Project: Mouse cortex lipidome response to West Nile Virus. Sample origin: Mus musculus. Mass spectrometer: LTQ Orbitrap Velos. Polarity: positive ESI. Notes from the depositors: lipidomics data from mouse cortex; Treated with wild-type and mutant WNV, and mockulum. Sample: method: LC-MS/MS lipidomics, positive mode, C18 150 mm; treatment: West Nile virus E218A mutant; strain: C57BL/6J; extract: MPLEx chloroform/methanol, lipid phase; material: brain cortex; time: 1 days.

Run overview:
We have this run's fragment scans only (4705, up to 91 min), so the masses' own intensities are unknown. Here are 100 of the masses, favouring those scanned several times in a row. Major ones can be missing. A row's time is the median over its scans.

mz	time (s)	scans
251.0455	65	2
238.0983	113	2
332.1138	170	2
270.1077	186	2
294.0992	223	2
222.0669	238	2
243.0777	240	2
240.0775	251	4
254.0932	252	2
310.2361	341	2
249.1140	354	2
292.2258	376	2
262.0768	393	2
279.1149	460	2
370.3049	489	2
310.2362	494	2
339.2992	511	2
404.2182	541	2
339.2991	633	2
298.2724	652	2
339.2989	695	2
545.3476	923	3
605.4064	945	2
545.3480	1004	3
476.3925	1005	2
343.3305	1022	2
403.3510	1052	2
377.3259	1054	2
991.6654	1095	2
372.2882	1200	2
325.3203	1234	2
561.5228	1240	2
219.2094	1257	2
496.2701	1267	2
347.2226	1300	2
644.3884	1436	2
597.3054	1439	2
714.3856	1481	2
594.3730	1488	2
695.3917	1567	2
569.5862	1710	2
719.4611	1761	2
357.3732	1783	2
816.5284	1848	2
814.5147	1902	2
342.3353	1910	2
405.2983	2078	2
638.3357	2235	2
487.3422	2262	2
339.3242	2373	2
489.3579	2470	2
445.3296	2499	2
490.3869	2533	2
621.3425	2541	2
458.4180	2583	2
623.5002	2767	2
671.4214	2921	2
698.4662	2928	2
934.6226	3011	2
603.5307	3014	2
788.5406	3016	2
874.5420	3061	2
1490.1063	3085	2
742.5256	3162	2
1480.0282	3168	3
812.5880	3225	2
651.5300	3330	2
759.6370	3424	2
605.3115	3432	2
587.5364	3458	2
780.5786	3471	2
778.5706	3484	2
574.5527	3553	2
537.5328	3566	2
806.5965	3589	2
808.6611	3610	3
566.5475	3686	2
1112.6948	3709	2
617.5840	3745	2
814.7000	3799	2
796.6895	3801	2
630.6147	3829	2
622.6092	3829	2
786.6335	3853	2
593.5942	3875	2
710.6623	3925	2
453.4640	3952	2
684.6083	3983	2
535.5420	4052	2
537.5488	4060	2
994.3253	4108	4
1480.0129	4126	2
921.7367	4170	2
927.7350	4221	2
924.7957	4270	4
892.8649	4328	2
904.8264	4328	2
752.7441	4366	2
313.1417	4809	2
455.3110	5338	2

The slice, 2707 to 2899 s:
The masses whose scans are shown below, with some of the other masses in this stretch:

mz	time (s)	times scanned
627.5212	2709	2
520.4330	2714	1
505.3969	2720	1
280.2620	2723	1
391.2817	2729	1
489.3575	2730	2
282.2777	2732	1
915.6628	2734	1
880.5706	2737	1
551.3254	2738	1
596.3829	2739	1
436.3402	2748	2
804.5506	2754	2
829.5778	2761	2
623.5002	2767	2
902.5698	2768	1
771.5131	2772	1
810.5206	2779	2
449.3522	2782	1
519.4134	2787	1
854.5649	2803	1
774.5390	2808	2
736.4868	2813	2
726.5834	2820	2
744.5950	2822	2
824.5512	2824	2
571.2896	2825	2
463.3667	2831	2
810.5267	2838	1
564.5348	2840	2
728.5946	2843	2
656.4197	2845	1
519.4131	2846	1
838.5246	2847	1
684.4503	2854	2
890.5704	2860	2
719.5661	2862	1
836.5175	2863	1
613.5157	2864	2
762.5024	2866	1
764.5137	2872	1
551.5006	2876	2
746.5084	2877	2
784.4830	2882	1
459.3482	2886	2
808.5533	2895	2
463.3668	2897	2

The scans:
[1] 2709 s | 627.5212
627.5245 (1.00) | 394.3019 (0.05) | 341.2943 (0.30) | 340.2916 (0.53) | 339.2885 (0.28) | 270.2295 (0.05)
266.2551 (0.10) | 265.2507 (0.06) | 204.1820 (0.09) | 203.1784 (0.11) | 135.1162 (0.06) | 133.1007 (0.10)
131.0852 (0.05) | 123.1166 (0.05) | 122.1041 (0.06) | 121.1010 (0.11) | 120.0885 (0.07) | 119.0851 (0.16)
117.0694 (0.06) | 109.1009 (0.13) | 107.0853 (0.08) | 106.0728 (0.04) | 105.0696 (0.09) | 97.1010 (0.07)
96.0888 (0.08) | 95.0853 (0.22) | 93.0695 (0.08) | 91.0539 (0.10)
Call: Small ions: 135.1162 C10H15+, 133.1007 C10H13+, 131.0852 C10H11+, 123.1166 C9H15+, 121.1010 C9H13+, 119.0851 C9H11+, 117.0694 C9H9+, 109.1009 C8H13+, 107.0853 C8H11+, 105.0696 C8H9+, 97.1010 C7H13+, 95.0853 C7H11+, 93.0695 C7H9+, 91.0539 C7H7+. No confident formula. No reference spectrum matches.

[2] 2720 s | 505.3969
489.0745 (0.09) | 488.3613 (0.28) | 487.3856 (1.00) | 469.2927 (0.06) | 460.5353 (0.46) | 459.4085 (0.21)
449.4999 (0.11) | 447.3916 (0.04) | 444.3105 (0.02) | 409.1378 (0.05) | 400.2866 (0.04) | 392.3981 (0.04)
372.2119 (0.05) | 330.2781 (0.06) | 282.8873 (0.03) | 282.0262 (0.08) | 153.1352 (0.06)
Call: Tentative composition C30H53N2O4+.

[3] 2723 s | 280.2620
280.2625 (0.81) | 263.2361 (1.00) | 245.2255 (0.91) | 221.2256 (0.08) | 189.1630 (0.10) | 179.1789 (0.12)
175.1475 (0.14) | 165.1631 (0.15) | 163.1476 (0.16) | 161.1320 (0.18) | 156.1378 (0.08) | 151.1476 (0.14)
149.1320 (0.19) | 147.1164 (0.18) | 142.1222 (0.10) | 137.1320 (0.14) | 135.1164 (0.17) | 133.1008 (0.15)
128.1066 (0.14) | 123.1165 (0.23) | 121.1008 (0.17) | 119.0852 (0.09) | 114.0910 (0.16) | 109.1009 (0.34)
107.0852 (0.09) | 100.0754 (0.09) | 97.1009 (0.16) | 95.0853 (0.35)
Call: C18H34NO+; most likely C18H33NO as [M+H]+. No structure assigned. Estimated probability 0.88. Class: Fatty Acyls.
Peak formulas, by exact mass:
95.0853 C7H11+
97.1009 C7H13+
100.0754 C5H10NO+
107.0852 C8H11+
109.1009 C8H13+
114.0910 C6H12NO+
119.0852 C9H11+
121.1008 C9H13+
123.1165 C9H15+
128.1066 C7H14NO+
133.1008 C10H13+
135.1164 C10H15+
137.1320 C10H17+
142.1222 C8H16NO+
147.1164 C11H15+
149.1320 C11H17+
151.1476 C11H19+
156.1378 C9H18NO+
163.1476 C12H19+
165.1631 C12H21+
179.1789 C13H23+
221.2256 C16H29+ loss of C2H5NO
245.2255 C18H29+ loss of H2O + NH3
263.2361 C18H31O+ loss of NH3
280.2625 C18H34NO+ precursor

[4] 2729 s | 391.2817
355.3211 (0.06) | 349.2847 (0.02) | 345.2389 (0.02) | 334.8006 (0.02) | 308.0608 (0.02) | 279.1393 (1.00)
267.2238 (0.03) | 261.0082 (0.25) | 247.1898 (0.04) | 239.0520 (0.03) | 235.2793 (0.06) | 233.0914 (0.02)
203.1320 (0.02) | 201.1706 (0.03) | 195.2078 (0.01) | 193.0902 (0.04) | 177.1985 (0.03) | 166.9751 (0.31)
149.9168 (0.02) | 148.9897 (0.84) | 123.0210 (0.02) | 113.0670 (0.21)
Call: Tentative composition C24H39O4+. This scan alone may not settle the call. Much of the strong signal is not assigned to this ion.

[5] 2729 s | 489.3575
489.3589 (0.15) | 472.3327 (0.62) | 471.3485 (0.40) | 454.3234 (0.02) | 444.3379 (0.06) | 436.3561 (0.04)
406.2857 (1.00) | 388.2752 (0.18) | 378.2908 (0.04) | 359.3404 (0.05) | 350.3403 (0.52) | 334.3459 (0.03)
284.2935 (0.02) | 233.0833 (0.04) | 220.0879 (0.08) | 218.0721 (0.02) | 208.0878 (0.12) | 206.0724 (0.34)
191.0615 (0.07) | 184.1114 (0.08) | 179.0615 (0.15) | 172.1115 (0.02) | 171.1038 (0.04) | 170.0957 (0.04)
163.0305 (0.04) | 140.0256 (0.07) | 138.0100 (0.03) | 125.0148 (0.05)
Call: Losses from the precursor: NH3 to 472.3327, H2O to 471.3485. Candidate ion formulas, none certain: C30H50ClN2O+ 0.22. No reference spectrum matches.

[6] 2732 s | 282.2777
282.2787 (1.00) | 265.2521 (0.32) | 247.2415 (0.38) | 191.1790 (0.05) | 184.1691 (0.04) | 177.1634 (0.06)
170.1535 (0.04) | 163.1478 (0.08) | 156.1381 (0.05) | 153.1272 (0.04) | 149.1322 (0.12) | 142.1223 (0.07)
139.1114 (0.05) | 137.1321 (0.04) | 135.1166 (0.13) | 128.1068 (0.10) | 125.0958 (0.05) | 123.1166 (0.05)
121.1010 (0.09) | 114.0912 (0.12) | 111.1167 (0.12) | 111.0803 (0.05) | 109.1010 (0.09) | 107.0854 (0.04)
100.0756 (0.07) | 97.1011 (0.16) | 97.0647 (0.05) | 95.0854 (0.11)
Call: A weak lead: FA 18:1 amide, C18H35NO, [M+H]+. Estimated probability 0.51.
Peak formulas, by exact mass:
95.0854 C7H11+
97.0647 C6H9O+
97.1011 C7H13+
100.0756 C5H10NO+
107.0854 C8H11+
109.1010 C8H13+
111.0803 C7H11O+
111.1167 C8H15+
114.0912 C6H12NO+
121.1010 C9H13+
123.1166 C9H15+
125.0958 C8H13O+
128.1068 C7H14NO+
135.1166 C10H15+
137.1321 C10H17+
139.1114 C9H15O+
142.1223 C8H16NO+
149.1322 C11H17+
153.1272 C10H17O+
156.1381 C9H18NO+
170.1535 C10H20NO+
184.1691 C11H22NO+ loss of C7H14
247.2415 C18H31+ loss of H2O + NH3
265.2521 C18H33O+ loss of NH3
282.2787 C18H36NO+ precursor

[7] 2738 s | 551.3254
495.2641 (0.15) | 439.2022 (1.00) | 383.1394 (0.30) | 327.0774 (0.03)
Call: [M+H]+ of C34H47O4P; best candidate, uncertain: bis(2,4-ditert-butylphenyl) phenyl phosphate, CC(C)(C)c1ccc(OP(=O)(Oc2ccccc2)Oc2ccc(C(C)(C)C)cc2C(C)(C)C)c(C(C)(C)C)c1. Estimated probability 0.55.
Peak formulas, by exact mass:
383.1394 C22H24O4P+
439.2022 C26H32O4P+
495.2641 C30H40O4P+ loss of C4H8
Chance of each structure for C34H47O4P [M+H]+:
bis(2,4-ditert-butylphenyl) phenyl phosphate, CC(C)(C)c1ccc(OP(=O)(Oc2ccccc2)Oc2ccc(C(C)(C)C)cc2C(C)(C)C)c(C(C)(C)C)c1 (55%)
other (45%)

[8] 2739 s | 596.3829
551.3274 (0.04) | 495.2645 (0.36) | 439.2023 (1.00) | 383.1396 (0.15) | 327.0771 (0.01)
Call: Candidate ion formulas, none certain: C36H55NO4P+ 0.22. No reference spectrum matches.

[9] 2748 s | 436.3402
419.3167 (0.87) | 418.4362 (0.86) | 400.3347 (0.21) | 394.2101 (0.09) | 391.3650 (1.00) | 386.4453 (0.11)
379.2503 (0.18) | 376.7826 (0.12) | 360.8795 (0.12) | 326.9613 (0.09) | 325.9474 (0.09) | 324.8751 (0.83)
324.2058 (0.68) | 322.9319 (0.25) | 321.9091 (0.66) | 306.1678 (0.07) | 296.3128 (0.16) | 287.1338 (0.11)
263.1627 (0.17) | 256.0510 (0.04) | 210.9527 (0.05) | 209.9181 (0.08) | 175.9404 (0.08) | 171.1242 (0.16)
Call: Tentative composition C26H46NO4+. This scan alone may not settle the call.

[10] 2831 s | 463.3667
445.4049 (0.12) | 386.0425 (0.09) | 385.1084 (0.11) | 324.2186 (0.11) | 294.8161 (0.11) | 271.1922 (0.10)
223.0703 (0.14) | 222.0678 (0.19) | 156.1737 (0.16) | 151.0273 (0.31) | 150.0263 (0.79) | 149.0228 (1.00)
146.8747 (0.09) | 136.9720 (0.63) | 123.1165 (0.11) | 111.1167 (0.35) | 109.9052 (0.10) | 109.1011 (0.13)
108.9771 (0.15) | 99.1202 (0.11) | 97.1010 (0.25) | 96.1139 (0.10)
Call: Small ions: 156.1737 C10H22N+, 123.1165 C9H15+, 111.1167 C8H15+, 109.1011 C8H13+, 97.1010 C7H13+. No confident formula. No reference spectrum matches.

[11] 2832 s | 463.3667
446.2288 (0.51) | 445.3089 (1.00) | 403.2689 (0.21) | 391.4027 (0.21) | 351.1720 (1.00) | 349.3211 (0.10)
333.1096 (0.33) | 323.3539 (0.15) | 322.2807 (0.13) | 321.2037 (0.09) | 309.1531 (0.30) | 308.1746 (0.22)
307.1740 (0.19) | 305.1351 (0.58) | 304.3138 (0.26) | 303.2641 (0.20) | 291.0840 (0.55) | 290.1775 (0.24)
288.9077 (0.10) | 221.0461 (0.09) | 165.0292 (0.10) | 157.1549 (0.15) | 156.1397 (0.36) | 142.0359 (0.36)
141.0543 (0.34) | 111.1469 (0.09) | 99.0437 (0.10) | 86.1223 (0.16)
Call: Small ions: 141.0543 C7H9O3+, 99.0437 C5H7O2+. No confident formula. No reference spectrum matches.

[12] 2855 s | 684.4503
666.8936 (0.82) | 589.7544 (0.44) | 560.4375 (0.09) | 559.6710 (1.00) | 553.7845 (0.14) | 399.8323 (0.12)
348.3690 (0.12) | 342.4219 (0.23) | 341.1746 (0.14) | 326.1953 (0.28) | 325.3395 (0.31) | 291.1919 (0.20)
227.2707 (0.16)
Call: Reads as siloxane background ion. This scan alone may not settle the call. Estimated probability 0.93.

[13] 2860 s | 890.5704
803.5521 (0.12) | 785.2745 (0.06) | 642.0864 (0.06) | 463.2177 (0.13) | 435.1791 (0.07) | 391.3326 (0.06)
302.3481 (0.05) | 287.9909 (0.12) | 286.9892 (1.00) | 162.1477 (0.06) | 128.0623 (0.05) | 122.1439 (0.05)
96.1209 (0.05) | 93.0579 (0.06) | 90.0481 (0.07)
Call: Tentative composition C46H85NO13P+. Another ion of the same compound would help confirm this. Estimated probability 0.64.
Peak formulas, by exact mass:
162.1477 C8H20NO2+
391.3326 C22H48O3P+
435.1791 C26H27O6+

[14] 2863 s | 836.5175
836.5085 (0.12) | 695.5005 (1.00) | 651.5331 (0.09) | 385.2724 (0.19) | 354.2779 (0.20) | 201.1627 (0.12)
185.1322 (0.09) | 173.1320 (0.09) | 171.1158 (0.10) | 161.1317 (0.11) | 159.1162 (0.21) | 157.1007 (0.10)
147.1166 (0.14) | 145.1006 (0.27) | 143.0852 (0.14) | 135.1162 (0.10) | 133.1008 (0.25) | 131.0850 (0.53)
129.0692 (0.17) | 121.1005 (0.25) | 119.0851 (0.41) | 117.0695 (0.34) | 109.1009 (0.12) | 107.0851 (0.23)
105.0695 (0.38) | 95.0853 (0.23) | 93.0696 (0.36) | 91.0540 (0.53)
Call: The ion is C49H75NO8P+. Estimated probability 1.00. Class: Glycerophospholipids.
Peak formulas, by exact mass:
91.0540 C7H7+
93.0696 C7H9+
95.0853 C7H11+
105.0695 C8H9+
107.0851 C8H11+
109.1009 C8H13+
117.0695 C9H9+
119.0851 C9H11+
121.1005 C9H13+
129.0692 C10H9+
131.0850 C10H11+
133.1008 C10H13+
135.1162 C10H15+
143.0852 C11H11+
145.1006 C11H13+
147.1166 C11H15+
157.1007 C12H13+
159.1162 C12H15+
161.1317 C12H17+
171.1158 C13H15+
173.1320 C13H17+
185.1322 C14H17+
201.1627 C15H21+
354.2779 C24H36NO+
385.2724 C25H37O3+
651.5331 C43H71O4+
695.5005 C47H67O4+

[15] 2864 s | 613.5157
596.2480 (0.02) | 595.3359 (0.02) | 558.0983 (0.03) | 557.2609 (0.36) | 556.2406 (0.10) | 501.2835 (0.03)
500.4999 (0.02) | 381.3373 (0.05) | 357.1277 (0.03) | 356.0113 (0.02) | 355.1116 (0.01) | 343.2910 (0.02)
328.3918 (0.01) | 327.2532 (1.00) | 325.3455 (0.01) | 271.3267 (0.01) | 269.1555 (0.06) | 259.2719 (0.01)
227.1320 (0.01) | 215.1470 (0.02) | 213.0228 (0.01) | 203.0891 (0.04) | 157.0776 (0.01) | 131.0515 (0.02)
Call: Tentative composition C40H69O4+. Estimated probability 0.75.
Peak formulas, by exact mass:
327.2532 C19H35O4+

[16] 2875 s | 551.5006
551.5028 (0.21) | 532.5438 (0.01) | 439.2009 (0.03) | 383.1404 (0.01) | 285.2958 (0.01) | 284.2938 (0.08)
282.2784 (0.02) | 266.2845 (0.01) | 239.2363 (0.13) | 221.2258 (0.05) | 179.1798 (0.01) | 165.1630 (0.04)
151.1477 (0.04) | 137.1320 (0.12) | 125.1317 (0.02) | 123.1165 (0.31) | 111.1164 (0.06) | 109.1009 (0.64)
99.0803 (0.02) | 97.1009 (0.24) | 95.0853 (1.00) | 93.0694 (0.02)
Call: The ion is C35H67O4+. Estimated probability 1.00.
Peak formulas, by exact mass:
95.0853 C7H11+
97.1009 C7H13+
109.1009 C8H13+
111.1164 C8H15+
123.1165 C9H15+
137.1320 C10H17+
151.1477 C11H19+
221.2258 C16H29+
239.2363 C16H31O+
551.5028 C35H67O4+ precursor

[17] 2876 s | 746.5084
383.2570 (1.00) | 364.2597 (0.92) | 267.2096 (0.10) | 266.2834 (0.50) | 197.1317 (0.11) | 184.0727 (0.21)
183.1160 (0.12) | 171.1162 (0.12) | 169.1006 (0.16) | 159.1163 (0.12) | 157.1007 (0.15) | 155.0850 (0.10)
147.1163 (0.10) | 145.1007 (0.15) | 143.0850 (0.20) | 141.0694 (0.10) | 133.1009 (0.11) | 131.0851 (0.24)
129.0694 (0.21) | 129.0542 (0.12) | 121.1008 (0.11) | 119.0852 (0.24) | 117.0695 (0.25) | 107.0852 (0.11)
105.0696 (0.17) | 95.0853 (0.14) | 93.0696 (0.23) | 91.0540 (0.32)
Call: Tentative composition C43H73NO7P+. Estimated probability 0.68.
Peak formulas, by exact mass:
91.0540 C7H7+
93.0696 C7H9+
95.0853 C7H11+
105.0696 C8H9+
107.0852 C8H11+
117.0695 C9H9+
119.0852 C9H11+
121.1008 C9H13+
129.0542 C6H9O3+
129.0694 C10H9+
131.0851 C10H11+
133.1009 C10H13+
141.0694 C11H9+
143.0850 C11H11+
145.1007 C11H13+
147.1163 C11H15+
155.0850 C12H11+
157.1007 C12H13+
159.1163 C12H15+
169.1006 C13H13+
171.1162 C13H15+
183.1160 C14H15+
184.0727 C5H15NO4P+
197.1317 C15H17+
266.2834 C18H36N+
267.2096 C20H27+
364.2597 C18H39NO4P+
383.2570 C25H35O3+

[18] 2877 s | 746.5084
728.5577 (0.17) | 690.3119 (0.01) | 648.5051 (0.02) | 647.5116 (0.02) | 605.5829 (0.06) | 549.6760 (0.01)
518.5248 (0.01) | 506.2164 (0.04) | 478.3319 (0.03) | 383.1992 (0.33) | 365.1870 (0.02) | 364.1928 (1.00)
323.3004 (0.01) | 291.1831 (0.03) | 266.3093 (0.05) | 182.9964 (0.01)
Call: A weak lead: PE 38:6, C43H74NO8P, [M+H-H2O]+. This scan alone may not settle the call. Estimated probability 0.66.
Peak formulas, by exact mass:
383.1992 C27H27O2+

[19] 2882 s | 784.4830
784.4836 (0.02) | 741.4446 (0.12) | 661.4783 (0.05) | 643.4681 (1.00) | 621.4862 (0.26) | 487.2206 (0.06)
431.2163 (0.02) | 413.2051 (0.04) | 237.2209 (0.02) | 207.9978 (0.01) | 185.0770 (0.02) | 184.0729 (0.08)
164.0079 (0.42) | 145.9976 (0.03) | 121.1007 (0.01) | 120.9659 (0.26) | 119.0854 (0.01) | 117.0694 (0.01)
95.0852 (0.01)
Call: Tentative composition C43H72NNaO8P+. Estimated probability 0.64. Class: Glycerophospholipids.
Peak formulas, by exact mass:
164.0079 C2H8NNaO4P+
413.2051 C19H35NaO6P+
487.2206 C25H37NaO6P+
741.4446 C41H67NaO8P+ loss of C2H5N
784.4836 C43H72NNaO8P+ precursor

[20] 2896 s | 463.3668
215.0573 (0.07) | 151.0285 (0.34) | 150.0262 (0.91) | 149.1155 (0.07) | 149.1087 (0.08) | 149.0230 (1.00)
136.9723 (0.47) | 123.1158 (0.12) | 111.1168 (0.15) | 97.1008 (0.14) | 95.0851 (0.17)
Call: Small ions: 123.1158 C9H15+, 111.1168 C8H15+, 97.1008 C7H13+, 95.0851 C7H11+. No confident formula. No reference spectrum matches.

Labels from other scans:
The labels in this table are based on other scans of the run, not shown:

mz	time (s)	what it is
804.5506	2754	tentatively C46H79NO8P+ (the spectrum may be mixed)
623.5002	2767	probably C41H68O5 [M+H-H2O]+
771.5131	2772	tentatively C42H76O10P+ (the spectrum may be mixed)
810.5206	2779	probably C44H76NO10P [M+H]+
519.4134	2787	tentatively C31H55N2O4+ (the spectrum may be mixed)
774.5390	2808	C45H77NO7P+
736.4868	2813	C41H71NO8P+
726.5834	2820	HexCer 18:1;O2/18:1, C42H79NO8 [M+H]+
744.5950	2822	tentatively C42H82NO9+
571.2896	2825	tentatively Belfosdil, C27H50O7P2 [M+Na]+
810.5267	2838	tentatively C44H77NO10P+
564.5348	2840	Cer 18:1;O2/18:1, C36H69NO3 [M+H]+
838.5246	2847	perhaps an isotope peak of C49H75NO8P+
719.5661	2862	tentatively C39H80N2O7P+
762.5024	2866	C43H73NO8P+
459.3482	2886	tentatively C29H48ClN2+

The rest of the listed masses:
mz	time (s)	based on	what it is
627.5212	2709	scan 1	not assigned
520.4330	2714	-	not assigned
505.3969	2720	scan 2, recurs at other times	tentatively C30H53N2O4+ (perhaps background, or a peak's tail)
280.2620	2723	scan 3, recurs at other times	probably C18H33NO [M+H]+ (perhaps background, or a peak's tail)
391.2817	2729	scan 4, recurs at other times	tentatively C24H39O4+ (the spectrum may be mixed) (perhaps background, or a peak's tail)
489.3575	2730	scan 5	not assigned
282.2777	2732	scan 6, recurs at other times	tentatively FA 18:1 amide, C18H35NO [M+H]+, usually a lab contaminant (perhaps background, or a peak's tail)
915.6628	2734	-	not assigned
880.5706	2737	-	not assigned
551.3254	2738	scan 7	tentatively bis(2,4-ditert-butylphenyl) phenyl phosphate, C34H47O4P [M+H]+, usually a lab contaminant
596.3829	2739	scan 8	not assigned
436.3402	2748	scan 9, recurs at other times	tentatively C26H46NO4+ (perhaps background, or a peak's tail)
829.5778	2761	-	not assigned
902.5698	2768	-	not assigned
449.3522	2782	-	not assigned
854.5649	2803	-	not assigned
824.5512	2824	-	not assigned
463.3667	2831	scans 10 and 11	not assigned
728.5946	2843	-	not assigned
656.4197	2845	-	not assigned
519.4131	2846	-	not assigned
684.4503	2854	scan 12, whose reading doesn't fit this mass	not assigned
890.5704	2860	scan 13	tentatively C46H85NO13P+
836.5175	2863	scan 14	C49H75NO8P+
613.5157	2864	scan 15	tentatively C40H69O4+
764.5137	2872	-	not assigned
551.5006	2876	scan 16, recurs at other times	C35H67O4+ (perhaps background, or a peak's tail)
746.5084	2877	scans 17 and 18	tentatively PE 38:6, C43H74NO8P [M+H-H2O]+
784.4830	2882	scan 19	tentatively C43H72NNaO8P+
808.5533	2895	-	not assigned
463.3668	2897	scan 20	not assigned